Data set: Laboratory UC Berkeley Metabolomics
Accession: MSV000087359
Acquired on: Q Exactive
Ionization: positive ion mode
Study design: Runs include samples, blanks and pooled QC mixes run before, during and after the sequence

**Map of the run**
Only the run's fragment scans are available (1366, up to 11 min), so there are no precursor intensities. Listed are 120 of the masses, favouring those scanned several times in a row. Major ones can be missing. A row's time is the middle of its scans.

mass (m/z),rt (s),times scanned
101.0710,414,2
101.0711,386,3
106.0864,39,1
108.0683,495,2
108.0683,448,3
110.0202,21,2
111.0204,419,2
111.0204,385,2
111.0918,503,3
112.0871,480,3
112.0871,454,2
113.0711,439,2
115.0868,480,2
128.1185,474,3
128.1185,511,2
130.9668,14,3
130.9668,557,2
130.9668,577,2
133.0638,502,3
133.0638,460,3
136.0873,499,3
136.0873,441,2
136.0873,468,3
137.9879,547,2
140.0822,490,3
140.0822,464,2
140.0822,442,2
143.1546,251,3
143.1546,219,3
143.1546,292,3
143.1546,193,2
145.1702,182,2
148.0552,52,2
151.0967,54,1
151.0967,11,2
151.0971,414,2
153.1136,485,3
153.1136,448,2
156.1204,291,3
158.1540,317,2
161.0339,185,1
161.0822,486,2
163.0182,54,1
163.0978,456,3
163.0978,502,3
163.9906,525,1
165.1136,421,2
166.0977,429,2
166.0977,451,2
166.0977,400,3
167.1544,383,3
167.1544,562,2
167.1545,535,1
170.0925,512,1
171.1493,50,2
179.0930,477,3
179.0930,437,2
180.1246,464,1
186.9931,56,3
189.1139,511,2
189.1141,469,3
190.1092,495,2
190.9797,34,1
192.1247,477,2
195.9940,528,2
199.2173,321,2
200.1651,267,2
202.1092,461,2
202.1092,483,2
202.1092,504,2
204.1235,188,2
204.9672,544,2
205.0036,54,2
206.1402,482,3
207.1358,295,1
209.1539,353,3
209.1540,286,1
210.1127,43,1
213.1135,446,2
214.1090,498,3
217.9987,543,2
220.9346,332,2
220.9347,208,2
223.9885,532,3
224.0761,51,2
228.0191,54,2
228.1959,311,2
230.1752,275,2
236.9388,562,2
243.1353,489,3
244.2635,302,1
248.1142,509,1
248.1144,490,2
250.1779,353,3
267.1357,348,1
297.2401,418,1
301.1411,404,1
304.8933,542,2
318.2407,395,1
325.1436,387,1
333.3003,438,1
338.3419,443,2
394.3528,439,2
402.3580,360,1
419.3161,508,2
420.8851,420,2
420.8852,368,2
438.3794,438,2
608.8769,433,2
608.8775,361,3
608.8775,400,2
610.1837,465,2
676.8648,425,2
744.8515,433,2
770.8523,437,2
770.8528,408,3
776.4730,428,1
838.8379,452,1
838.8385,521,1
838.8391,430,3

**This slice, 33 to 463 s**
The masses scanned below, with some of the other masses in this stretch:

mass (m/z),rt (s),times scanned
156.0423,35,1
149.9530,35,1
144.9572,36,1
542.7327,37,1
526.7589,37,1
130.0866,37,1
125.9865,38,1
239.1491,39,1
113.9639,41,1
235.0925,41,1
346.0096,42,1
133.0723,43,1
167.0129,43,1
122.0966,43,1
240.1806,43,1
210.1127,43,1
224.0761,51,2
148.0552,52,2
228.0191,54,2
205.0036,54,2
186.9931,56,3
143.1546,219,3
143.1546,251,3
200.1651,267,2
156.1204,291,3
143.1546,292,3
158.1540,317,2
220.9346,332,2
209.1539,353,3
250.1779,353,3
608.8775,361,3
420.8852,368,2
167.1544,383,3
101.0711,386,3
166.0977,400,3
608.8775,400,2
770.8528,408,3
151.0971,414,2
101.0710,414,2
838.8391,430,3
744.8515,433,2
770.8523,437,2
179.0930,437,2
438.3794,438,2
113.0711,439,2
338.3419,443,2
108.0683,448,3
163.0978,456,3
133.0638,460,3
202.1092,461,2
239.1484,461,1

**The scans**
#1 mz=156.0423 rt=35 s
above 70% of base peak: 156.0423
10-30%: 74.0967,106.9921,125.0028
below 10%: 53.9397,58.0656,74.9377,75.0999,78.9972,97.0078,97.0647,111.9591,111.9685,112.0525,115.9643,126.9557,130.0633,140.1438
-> Mass differences fit CO2 to 112.0525, H3PO4 to 58.0656. Low-mass fragments fit 58.0656 C3H8N+. Formula: undetermined. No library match.

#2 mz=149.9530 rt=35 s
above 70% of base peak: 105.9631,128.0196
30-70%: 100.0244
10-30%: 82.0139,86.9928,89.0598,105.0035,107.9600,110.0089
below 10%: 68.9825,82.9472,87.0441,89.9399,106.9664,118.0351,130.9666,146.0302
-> Mass differences fit CO2 to 105.9631. Formula: undetermined. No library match.

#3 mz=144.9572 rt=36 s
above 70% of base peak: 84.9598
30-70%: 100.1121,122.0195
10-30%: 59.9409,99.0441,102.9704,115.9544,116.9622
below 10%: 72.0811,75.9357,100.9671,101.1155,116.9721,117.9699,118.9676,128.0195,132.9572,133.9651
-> Reads as inorganic or metal-containing ion. Confidence 0.80.

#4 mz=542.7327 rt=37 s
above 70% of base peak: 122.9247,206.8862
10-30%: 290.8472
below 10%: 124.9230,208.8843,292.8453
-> Reads as inorganic or metal-containing ion. A better scan would help confirm this. Confidence 0.78.

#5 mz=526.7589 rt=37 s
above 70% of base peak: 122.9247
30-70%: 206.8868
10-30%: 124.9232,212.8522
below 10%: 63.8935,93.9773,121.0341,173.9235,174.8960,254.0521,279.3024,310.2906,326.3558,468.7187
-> Reads as inorganic or metal-containing ion. Confidence 0.65.

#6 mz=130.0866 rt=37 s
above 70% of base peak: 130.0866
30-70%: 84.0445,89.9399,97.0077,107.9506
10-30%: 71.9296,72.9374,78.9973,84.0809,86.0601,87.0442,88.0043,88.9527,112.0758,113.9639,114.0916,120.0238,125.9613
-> Likely formula C6H11NO2 ([M+H]+, ion C6H12NO2+). Much of the strong signal is not assigned to this ion.

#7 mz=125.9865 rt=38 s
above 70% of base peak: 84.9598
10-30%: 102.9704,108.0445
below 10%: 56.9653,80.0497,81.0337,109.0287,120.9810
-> Likely calcium adduct ion: CaC3H4NO2+. Confidence 0.65.

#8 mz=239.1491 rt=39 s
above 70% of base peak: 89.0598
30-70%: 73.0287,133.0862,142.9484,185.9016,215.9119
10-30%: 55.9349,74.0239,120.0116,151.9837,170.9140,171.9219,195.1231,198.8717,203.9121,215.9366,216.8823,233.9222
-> Ion formula probably C10H23O6+. Much of the strong signal is not assigned to this ion.

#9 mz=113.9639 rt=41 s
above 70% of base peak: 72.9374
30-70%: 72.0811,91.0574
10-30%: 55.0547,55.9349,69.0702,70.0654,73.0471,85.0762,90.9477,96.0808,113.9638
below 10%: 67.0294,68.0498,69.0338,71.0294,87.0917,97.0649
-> Likely iron adduct ion: FeC2H4NO+. Confidence 0.97.

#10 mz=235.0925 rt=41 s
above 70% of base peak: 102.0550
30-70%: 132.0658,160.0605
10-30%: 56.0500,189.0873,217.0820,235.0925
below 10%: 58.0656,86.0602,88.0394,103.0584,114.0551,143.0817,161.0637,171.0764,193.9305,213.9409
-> [M+H]+ of C8H14N2O6, probably Ethylenediaminetriacetic acid, O=C(O)CNCCN(CC(=O)O)CC(=O)O. Confidence 0.71.
Peak formulas, by exact mass:
235.0925 precursor
217.0820 C8H13N2O5+ (H2O lost)
189.0873 C7H13N2O4+ (CH2O2 lost)
160.0605 C6H10NO4+ (C2H5NO2 lost)
132.0658 C5H10NO3+ (C3H5NO3 lost)
102.0550 C4H8NO2+ (C4H7NO4 lost)
56.0500 C3H6N+ (C5H9NO6 lost)
Possible structures for C8H14N2O6 [M+H]+ (probability):
Ethylenediaminetriacetic acid, O=C(O)CNCCN(CC(=O)O)CC(=O)O, p=71%
not listed, p=29%

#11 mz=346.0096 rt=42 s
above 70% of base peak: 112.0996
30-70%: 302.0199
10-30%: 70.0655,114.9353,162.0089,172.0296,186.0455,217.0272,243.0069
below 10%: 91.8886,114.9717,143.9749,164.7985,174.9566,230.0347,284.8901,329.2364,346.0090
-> Mass differences fit CO2 to 302.0199. Low-mass fragments fit 70.0655 C4H8N+. Often a marker: 70.0655 (proline immonium); isomers are possible. Formula: undetermined. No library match.

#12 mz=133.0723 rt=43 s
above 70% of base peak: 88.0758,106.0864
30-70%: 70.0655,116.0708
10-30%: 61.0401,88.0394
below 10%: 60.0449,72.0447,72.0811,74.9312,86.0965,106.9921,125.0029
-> Ion formula probably C3H9N4O2+. This spectrum alone may not be enough to confirm it. Much of the strong signal is not assigned to this ion.

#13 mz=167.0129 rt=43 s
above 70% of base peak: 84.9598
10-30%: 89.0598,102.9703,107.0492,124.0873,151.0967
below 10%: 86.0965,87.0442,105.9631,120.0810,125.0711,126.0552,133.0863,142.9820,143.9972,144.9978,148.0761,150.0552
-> Reads as inorganic or metal-containing ion. Confidence 0.80.

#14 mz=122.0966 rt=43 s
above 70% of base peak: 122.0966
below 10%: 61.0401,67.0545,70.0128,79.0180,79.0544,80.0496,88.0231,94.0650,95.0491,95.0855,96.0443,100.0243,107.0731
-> Ion formula probably C8H12N+. A better scan would help confirm this.

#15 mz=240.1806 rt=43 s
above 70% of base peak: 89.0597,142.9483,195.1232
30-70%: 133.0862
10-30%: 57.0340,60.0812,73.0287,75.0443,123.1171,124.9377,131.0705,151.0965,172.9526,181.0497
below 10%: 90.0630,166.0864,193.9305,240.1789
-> [M+NH4]+ of C10H22O5, probably 3,6,9,12-Tetraoxatetradecan-1-ol, CCOCCOCCOCCOCCO. A better scan would help confirm this. Confidence 0.72.
Peak formulas, by exact mass:
240.1789 precursor
195.1232 C8H19O5+ (C2H7N lost)
151.0965 C6H15O4+ (C4H11NO lost)
131.0705 C6H11O3+
123.1171 C9H15+
89.0597 C4H9O2+
75.0443 C3H7O2+
73.0287 C3H5O2+
57.0340 C3H5O+
Possible structures for C10H22O5 [M+NH4]+ (probability):
3,6,9,12-Tetraoxatetradecan-1-ol, CCOCCOCCOCCOCCO, p=72%
not listed, p=28%

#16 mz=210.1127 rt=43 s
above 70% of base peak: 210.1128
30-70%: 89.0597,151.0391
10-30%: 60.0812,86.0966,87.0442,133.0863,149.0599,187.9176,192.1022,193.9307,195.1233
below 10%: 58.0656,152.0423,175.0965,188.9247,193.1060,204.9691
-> Ion formula probably C11H16NO3+. Confidence 0.74.
Peak formulas, by exact mass:
210.1128 precursor
192.1022 C11H14NO2+ (H2O lost)
151.0391 C8H7O3+ (C3H9N lost)
149.0599 C9H9O2+ (C2H7NO lost)
87.0442 C4H7O2+ (C7H9NO lost)
86.0966 C5H12N+ (C6H4O3 lost)
60.0812 C3H10N+ (C8H6O3 lost)
58.0656 C3H8N+ (C8H8O3 lost)

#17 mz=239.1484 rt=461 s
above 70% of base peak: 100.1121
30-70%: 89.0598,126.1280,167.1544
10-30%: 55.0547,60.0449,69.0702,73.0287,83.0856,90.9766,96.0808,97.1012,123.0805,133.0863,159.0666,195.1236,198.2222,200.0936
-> Ion formula probably C10H23O6+. Much of the strong signal is not assigned to this ion.

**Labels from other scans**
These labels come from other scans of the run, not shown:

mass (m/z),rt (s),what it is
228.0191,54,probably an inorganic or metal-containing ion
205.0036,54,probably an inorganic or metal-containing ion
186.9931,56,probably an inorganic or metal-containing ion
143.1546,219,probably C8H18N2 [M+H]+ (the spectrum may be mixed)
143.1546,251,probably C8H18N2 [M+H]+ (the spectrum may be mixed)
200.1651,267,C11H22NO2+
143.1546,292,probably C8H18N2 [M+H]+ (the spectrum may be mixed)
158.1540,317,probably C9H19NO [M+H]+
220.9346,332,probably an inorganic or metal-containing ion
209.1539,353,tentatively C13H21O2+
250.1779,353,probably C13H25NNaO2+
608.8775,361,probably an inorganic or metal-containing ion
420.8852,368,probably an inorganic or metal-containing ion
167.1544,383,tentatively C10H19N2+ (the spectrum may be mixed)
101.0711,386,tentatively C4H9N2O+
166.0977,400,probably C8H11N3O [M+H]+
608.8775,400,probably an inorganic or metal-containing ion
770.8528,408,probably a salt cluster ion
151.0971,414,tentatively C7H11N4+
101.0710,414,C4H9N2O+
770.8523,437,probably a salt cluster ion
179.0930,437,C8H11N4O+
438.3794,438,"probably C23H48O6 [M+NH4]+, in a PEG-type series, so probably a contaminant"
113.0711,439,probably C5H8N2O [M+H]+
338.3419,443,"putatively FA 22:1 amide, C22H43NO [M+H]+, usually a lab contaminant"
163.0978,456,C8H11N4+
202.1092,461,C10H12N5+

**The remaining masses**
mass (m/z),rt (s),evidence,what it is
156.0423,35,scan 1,unlabelled
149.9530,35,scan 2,unlabelled
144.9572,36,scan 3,probably an inorganic or metal-containing ion
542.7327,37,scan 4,probably an inorganic or metal-containing ion
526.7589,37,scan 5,probably an inorganic or metal-containing ion
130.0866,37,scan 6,probably C6H11NO2 [M+H]+ (the spectrum may be mixed)
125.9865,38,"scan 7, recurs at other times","probably a calcium adduct ion (perhaps background, or a peak's tail)"
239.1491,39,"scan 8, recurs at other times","tentatively C10H23O6+ (the spectrum may be mixed) (perhaps background, or a peak's tail)"
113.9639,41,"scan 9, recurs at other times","probably an iron adduct ion (perhaps background, or a peak's tail)"
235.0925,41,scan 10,"likely Ethylenediaminetriacetic acid, C8H14N2O6 [M+H]+"
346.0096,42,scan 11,unlabelled
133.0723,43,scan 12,tentatively C3H9N4O2+ (the spectrum may be mixed)
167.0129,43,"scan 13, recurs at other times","probably an inorganic or metal-containing ion (perhaps background, or a peak's tail)"
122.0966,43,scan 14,tentatively C8H12N+
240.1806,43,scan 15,"likely 3,6,9,12-Tetraoxatetradecan-1-ol, C10H22O5 [M+NH4]+, usually a lab contaminant"
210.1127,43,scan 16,tentatively C11H16NO3+
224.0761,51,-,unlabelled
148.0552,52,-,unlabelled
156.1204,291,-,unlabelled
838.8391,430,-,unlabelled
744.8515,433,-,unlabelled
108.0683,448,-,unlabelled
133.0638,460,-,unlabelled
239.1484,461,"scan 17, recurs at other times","tentatively C10H23O6+ (the spectrum may be mixed) (perhaps background, or a peak's tail)"